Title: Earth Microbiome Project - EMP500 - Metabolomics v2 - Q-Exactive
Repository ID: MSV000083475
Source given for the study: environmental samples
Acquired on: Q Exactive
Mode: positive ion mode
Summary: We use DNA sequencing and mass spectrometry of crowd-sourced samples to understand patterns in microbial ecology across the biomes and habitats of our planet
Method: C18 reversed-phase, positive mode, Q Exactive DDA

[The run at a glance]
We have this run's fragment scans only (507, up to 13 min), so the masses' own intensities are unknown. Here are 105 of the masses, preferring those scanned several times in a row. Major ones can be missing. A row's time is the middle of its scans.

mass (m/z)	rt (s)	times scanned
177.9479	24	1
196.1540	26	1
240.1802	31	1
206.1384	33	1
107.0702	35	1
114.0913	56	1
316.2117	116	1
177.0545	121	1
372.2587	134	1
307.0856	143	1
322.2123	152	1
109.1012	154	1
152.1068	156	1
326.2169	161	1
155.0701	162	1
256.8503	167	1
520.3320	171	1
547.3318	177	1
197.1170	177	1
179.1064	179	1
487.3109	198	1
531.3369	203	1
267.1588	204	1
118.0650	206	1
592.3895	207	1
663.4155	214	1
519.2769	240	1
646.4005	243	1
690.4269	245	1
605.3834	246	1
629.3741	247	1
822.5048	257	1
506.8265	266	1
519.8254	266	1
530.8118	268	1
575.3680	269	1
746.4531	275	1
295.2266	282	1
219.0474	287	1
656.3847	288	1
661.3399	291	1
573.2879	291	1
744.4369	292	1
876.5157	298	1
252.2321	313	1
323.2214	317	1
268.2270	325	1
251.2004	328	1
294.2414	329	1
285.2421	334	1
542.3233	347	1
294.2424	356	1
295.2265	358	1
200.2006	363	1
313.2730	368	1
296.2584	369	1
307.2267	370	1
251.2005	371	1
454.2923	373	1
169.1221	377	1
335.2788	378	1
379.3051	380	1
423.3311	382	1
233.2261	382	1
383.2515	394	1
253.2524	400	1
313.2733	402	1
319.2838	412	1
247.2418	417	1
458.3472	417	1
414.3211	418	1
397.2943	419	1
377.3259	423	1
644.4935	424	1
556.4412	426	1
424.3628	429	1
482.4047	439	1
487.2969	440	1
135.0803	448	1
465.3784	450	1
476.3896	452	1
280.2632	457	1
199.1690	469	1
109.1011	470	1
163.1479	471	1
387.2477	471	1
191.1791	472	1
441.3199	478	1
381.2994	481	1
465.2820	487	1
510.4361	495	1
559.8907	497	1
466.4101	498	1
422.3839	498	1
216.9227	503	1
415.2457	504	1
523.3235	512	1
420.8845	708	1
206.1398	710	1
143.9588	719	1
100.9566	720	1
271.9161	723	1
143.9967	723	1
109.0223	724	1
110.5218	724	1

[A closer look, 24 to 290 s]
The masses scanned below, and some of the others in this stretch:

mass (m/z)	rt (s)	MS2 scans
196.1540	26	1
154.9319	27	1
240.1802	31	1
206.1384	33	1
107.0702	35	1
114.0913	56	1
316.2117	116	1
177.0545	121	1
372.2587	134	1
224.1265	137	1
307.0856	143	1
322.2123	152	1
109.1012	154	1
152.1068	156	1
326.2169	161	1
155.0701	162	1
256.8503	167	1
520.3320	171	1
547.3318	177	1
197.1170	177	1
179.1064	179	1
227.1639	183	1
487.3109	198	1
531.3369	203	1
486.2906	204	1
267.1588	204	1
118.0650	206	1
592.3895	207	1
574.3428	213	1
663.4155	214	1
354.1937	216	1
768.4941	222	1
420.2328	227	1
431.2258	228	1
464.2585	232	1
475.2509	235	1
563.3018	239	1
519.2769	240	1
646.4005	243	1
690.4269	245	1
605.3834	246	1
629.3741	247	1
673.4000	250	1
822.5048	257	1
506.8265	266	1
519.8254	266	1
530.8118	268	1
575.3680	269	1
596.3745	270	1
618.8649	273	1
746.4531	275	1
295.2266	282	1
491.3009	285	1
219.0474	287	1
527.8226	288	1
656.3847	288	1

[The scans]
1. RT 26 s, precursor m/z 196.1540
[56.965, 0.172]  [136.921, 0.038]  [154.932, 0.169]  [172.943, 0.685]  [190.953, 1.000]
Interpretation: Likely inorganic or metal-containing ion.

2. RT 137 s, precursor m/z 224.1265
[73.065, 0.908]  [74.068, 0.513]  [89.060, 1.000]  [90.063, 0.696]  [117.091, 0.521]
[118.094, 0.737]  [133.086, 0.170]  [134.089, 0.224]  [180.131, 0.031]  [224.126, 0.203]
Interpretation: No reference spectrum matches. Formula: undetermined. Low-mass fragments fit 133.086 C6H13O3+, 117.091 C6H13O2+, 89.060 C4H9O2+, 73.065 C4H9O+. Often a marker: 133.086 (polyethylene glycol unit), 89.060 (polyethylene glycol unit); isomers are possible.

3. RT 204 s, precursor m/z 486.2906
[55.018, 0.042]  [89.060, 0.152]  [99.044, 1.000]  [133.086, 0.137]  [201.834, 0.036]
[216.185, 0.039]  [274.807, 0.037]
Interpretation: Tentatively C=CC(=O)OCCOCCOCCOCCOCCOCCOCCOCCOCCO (C21H40O11, [M+NH4]+). Likely class: Carboxylic acids and derivatives.
Ranked candidates for C21H40O11 [M+NH4]+:
  C=CC(=O)OCCOCCOCCOCCOCCOCCOCCOCCOCCO (0.65)
  COC=C(C)C(=O)OCCOCCOCCOCCOCCOCCOCCOCCO (0.06)
  something else (0.29)
Assigned peaks:
  133.086 C6H13O3+
  99.044 C5H7O2+
  89.060 C4H9O2+
  55.018 C3H3O+

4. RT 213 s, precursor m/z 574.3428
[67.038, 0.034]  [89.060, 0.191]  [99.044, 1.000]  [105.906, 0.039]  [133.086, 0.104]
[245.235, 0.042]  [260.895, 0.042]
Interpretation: Likely C=CC(=O)OCCOCCOCCOCCOCCOCCOCCOCCOCCOCCOCCO (C25H48O13, [M+NH4]+). Likely class: Carboxylic acids and derivatives.
Ranked candidates for C25H48O13 [M+NH4]+:
  C=CC(=O)OCCOCCOCCOCCOCCOCCOCCOCCOCCOCCOCCO (0.73)
  something else (0.27)
Assigned peaks:
  133.086 C6H13O3+
  99.044 C5H7O2+
  89.060 C4H9O2+

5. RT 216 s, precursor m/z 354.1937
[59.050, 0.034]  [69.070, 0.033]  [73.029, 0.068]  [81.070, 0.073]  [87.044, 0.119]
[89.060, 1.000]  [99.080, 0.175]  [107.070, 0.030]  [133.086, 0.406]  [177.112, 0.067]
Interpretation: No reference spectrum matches. Formula candidates: C15H32NO6S+, score 0.63. If C15H32NO6S+: assigned ions: 177.112 C8H17O4+, 133.086 C6H13O3+, 99.080 C6H11O+, 89.060 C4H9O2+, 87.044 C4H7O2+, 81.070 C6H9+, 73.029 C3H5O2+.

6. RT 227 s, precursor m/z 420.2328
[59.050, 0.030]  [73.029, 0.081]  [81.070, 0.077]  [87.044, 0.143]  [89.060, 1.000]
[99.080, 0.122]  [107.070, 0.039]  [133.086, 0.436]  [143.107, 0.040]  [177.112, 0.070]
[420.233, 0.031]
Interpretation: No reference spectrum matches. Formula candidates: C20H39NO4PS+, score 0.09. Low-mass fragments fit 133.086 C6H13O3+, 99.080 C6H11O+, 89.060 C4H9O2+, 87.044 C4H7O2+, 81.070 C6H9+, 73.029 C3H5O2+. Often a marker: 133.086 (polyethylene glycol unit), 89.060 (polyethylene glycol unit); isomers are possible.

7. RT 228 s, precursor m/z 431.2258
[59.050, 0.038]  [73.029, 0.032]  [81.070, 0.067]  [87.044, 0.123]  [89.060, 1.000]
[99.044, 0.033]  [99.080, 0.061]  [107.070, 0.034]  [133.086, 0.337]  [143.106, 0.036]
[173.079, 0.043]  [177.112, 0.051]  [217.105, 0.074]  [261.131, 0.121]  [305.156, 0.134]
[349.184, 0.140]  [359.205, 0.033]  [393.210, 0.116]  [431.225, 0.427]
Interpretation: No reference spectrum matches. Formula: undetermined. Low-mass fragments fit 133.086 C6H13O3+, 99.080 C6H11O+, 89.060 C4H9O2+, 87.044 C4H7O2+, 81.070 C6H9+. Often a marker: 133.086 (polyethylene glycol unit), 89.060 (polyethylene glycol unit); isomers are possible.

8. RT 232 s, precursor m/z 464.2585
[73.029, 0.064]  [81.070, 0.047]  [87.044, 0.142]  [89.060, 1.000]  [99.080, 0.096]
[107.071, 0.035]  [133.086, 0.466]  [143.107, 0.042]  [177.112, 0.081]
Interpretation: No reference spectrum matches. Formula: undetermined. Low-mass fragments fit 133.086 C6H13O3+, 99.080 C6H11O+, 89.060 C4H9O2+, 87.044 C4H7O2+, 73.029 C3H5O2+. Often a marker: 133.086 (polyethylene glycol unit), 89.060 (polyethylene glycol unit); isomers are possible.

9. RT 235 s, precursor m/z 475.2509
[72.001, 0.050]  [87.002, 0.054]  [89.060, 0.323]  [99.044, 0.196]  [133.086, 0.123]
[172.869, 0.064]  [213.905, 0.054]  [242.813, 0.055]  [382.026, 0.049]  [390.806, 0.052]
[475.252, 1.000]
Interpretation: Likely formula C21H40O10 ([M+Na]+, ion C21H40NaO10+). Another ion of the same compound would help confirm this.
Assigned peaks:
  475.252 precursor
  133.086 C6H13O3+
  99.044 C5H7O2+
  89.060 C4H9O2+

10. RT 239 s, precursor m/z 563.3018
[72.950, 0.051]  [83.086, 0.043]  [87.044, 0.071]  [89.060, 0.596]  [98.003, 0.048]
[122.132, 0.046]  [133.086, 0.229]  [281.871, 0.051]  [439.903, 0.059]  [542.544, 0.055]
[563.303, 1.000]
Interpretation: Likely formula C25H48O12 ([M+Na]+, ion C25H48NaO12+). Another ion of the same compound would help confirm this.
Assigned peaks:
  563.303 precursor
  133.086 C6H13O3+
  89.060 C4H9O2+
  87.044 C4H7O2+
  83.086 C6H11+

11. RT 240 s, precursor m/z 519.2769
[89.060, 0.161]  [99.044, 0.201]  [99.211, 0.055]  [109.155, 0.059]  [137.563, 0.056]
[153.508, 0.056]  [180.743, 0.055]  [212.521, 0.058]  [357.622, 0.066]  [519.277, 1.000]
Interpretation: The ion is C23H44NaO11+. Another ion of the same compound would help confirm this.

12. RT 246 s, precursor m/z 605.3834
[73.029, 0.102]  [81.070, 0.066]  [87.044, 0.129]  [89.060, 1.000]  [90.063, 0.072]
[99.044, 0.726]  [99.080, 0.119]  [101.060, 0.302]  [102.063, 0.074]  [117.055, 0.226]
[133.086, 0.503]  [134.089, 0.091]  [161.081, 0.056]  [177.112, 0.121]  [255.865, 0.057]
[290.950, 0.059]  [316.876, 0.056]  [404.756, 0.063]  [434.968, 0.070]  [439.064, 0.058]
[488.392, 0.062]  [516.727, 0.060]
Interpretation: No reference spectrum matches. Formula: undetermined. Low-mass fragments fit 161.081 C7H13O4+, 133.086 C6H13O3+, 117.055 C5H9O3+, 101.060 C5H9O2+, 99.080 C6H11O+, 99.044 C5H7O2+, 89.060 C4H9O2+, 87.044 C4H7O2+, 81.070 C6H9+, 73.029 C3H5O2+. Often a marker: 133.086 (polyethylene glycol unit), 89.060 (polyethylene glycol unit); isomers are possible.

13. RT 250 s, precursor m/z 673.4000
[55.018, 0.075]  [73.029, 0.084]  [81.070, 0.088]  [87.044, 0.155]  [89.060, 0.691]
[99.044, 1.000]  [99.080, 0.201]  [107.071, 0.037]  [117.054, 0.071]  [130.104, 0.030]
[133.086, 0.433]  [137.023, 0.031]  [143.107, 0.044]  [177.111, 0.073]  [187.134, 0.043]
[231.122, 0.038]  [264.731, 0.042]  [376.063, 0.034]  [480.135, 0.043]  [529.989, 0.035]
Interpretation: Tentative composition C31H61O15+. The call may need more than this one scan.
Ranked candidates for C31H60O15 [M+H]+:
  O=C(O)CCCCCCCC(=O)OCCOCCOCCOCCOCCOCCOCCOCCOCCOCCOCCO (in silico) (0.14)
  something else (0.86)
Assigned peaks:
  177.111 C8H17O4+
  143.107 C8H15O2+
  133.086 C6H13O3+
  117.054 C5H9O3+
  99.080 C6H11O+
  99.044 C5H7O2+
  89.060 C4H9O2+
  87.044 C4H7O2+
  81.070 C6H9+
  73.029 C3H5O2+
  55.018 C3H3O+

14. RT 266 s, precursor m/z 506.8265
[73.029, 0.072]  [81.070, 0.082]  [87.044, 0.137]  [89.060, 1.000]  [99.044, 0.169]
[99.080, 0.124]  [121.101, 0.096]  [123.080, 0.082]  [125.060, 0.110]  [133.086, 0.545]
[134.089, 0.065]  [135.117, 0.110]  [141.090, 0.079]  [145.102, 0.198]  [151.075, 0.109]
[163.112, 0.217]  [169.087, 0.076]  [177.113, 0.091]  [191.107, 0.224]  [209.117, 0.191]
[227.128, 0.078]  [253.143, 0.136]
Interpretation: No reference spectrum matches. Formula: undetermined. Low-mass fragments fit 163.112 C11H15O+, 151.075 C9H11O2+, 141.090 C8H13O2+, 135.117 C10H15+, 133.086 C6H13O3+, 125.060 C7H9O2+, 123.080 C8H11O+, 121.101 C9H13+, 99.080 C6H11O+, 99.044 C5H7O2+, 89.060 C4H9O2+, 87.044 C4H7O2+, 81.070 C6H9+. Often a marker: 133.086 (polyethylene glycol unit), 89.060 (polyethylene glycol unit); isomers are possible.

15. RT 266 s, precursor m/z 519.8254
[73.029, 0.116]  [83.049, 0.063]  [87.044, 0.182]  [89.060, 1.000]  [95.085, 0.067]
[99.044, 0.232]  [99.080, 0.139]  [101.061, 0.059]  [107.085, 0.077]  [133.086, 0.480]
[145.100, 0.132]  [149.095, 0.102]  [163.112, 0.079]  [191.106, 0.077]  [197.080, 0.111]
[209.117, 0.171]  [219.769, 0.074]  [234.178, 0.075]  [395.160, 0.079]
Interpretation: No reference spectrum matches. Formula: undetermined. Low-mass fragments fit 163.112 C11H15O+, 133.086 C6H13O3+, 107.085 C8H11+, 99.080 C6H11O+, 99.044 C5H7O2+, 95.085 C7H11+, 89.060 C4H9O2+, 87.044 C4H7O2+, 83.049 C5H7O+, 73.029 C3H5O2+. Often a marker: 133.086 (polyethylene glycol unit), 89.060 (polyethylene glycol unit); isomers are possible.

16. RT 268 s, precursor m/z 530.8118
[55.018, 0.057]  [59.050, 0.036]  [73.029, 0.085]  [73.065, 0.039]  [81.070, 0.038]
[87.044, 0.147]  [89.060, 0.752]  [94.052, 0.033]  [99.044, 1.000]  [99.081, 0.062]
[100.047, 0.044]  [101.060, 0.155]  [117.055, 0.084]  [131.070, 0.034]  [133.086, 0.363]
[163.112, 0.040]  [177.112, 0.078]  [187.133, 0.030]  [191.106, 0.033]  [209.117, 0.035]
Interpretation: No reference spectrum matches. Formula: undetermined. Low-mass fragments fit 133.086 C6H13O3+, 117.055 C5H9O3+, 101.060 C5H9O2+, 99.081 C6H11O+, 99.044 C5H7O2+, 89.060 C4H9O2+, 87.044 C4H7O2+, 73.029 C3H5O2+. Often a marker: 133.086 (polyethylene glycol unit), 89.060 (polyethylene glycol unit); isomers are possible.

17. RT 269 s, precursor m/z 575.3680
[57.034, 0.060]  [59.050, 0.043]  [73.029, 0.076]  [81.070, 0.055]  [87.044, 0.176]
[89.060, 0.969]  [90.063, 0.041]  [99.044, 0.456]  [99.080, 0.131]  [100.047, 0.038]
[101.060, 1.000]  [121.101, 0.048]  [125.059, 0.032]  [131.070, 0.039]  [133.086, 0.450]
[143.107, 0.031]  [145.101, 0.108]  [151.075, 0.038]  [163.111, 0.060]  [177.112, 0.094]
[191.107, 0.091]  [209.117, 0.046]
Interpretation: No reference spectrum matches. Formula candidates: C32H51N2O7+, score 0.38. Low-mass fragments fit 163.111 C11H15O+, 145.101 C11H13+, 133.086 C6H13O3+, 101.060 C5H9O2+, 99.080 C6H11O+, 99.044 C5H7O2+, 89.060 C4H9O2+, 87.044 C4H7O2+, 81.070 C6H9+, 73.029 C3H5O2+, 57.034 C3H5O+. Often a marker: 133.086 (polyethylene glycol unit), 89.060 (polyethylene glycol unit); isomers are possible.

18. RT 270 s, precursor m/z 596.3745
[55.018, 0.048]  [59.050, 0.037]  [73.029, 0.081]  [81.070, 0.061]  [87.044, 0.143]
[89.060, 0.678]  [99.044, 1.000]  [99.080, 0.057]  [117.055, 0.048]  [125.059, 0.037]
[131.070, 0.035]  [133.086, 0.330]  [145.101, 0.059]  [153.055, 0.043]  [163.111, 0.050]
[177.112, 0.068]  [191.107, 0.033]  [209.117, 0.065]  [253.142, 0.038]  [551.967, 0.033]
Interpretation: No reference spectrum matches. Formula: undetermined. Low-mass fragments fit 145.101 C11H13+, 133.086 C6H13O3+, 99.080 C6H11O+, 99.044 C5H7O2+, 89.060 C4H9O2+, 87.044 C4H7O2+, 81.070 C6H9+, 73.029 C3H5O2+. Often a marker: 133.086 (polyethylene glycol unit), 89.060 (polyethylene glycol unit); isomers are possible.

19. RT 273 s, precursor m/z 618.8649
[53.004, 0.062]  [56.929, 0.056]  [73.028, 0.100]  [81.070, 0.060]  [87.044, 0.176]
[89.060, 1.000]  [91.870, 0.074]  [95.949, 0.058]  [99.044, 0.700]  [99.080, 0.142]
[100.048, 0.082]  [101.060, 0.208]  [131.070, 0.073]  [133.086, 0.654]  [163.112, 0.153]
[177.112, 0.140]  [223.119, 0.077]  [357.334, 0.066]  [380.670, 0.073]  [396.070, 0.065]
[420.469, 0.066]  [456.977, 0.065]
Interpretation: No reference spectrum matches. Formula: undetermined. Low-mass fragments fit 163.112 C11H15O+, 133.086 C6H13O3+, 101.060 C5H9O2+, 99.080 C6H11O+, 99.044 C5H7O2+, 89.060 C4H9O2+, 87.044 C4H7O2+, 81.070 C6H9+, 73.028 C3H5O2+. Often a marker: 133.086 (polyethylene glycol unit), 89.060 (polyethylene glycol unit); isomers are possible.

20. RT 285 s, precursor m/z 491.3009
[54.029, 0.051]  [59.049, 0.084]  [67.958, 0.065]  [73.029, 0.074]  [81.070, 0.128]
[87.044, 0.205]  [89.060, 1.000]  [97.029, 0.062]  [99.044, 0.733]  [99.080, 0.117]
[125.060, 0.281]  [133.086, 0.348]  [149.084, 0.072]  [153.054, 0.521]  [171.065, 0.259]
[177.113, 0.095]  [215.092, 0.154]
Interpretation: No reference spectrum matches. Formula candidates: C28H43O7+, score 0.30. Low-mass fragments fit 153.054 C8H9O3+, 133.086 C6H13O3+, 125.060 C7H9O2+, 99.080 C6H11O+, 99.044 C5H7O2+, 97.029 C5H5O2+, 89.060 C4H9O2+, 87.044 C4H7O2+, 81.070 C6H9+, 73.029 C3H5O2+, 59.049 C3H7O+. Often a marker: 133.086 (polyethylene glycol unit), 89.060 (polyethylene glycol unit); isomers are possible.

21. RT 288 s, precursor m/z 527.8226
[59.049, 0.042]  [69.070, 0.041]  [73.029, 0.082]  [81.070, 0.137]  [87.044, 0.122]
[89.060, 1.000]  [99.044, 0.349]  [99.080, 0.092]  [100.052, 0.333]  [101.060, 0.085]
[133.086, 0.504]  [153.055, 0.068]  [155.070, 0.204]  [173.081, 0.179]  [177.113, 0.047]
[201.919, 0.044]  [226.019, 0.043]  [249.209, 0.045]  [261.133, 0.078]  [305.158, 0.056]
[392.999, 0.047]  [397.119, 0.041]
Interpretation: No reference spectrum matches. Formula: undetermined. Low-mass fragments fit 173.081 C8H13O4+, 155.070 C8H11O3+, 153.055 C8H9O3+, 133.086 C6H13O3+, 101.060 C5H9O2+, 99.080 C6H11O+, 99.044 C5H7O2+, 89.060 C4H9O2+, 87.044 C4H7O2+, 81.070 C6H9+, 73.029 C3H5O2+. Often a marker: 133.086 (polyethylene glycol unit), 89.060 (polyethylene glycol unit); isomers are possible.

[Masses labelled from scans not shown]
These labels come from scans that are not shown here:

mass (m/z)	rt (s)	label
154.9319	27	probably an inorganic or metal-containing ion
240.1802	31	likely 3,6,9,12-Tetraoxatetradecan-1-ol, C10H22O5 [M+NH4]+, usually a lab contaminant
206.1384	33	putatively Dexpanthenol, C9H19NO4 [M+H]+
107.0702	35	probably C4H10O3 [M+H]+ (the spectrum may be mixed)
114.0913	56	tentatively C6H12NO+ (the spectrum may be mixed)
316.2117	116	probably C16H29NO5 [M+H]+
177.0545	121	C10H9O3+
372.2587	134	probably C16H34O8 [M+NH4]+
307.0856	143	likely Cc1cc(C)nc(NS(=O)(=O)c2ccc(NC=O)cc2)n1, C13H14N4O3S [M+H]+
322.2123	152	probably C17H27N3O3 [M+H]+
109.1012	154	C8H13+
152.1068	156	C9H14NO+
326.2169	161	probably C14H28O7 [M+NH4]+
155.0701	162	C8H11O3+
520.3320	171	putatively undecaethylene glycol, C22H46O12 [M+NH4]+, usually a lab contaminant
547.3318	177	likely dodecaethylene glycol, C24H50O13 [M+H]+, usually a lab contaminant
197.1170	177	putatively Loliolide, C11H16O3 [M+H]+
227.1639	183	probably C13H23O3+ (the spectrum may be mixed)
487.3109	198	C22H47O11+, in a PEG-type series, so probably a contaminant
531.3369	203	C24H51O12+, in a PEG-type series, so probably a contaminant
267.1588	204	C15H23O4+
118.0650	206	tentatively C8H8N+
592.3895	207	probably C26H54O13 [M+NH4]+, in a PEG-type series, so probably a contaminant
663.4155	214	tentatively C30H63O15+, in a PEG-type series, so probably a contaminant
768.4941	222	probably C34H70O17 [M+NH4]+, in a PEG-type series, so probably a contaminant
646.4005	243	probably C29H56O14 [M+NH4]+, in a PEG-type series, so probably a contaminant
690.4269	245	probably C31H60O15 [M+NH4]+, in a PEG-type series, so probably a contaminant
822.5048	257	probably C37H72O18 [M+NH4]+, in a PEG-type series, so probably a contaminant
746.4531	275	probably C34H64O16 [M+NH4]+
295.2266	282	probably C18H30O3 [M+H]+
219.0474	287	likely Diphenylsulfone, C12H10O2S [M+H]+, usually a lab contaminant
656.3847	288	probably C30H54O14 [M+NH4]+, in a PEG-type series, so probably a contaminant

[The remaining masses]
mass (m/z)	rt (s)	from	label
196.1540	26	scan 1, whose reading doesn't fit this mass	no label
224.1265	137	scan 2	no label
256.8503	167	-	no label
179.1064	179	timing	probably [M+H-H2O]+ of the molecule that gives 197.1170 (putatively Loliolide)
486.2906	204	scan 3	tentatively C=CC(=O)OCCOCCOCCOCCOCCOCCOCCOCCOCCO, C21H40O11 [M+NH4]+, usually a lab contaminant
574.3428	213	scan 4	likely C=CC(=O)OCCOCCOCCOCCOCCOCCOCCOCCOCCOCCOCCO, C25H48O13 [M+NH4]+, usually a lab contaminant
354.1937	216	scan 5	no label
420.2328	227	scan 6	no label
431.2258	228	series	likely a PEG-type polymer or detergent, in a series with steps of C2H4O
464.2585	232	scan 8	no label
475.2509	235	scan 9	probably C21H40O10 [M+Na]+, in a PEG-type series, so probably a contaminant
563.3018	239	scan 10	probably C25H48O12 [M+Na]+, in a PEG-type series, so probably a contaminant
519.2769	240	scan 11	probably C23H44NaO11+, in a PEG-type series, so probably a contaminant
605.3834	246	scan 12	no label
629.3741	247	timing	probably [M+H]+ of the molecule that gives 646.4005 (C29H56O14), in a PEG-type series, so probably a contaminant
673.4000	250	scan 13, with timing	probably [M+H]+ of the molecule that gives 690.4269 (C31H60O15), in a PEG-type series, so probably a contaminant
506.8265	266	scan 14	no label
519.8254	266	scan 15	no label
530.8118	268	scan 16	no label
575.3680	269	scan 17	no label
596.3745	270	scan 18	no label
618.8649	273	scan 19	no label
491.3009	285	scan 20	no label
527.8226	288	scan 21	no label

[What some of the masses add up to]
- At 177 s, 2 masses probably come from one molecule, putatively Loliolide (C11H16O3): 197.1170 [M+H]+ and 179.1064 [M+H-H2O]+.
- At 243 s, 2 masses probably come from one molecule, C29H56O14, in a PEG-type series, so probably a contaminant: 646.4005 [M+NH4]+ and 629.3741 [M+H]+.
- At 245 s, 2 masses probably come from one molecule, C31H60O15, in a PEG-type series, so probably a contaminant: 690.4269 [M+NH4]+ and 673.4000 [M+H]+.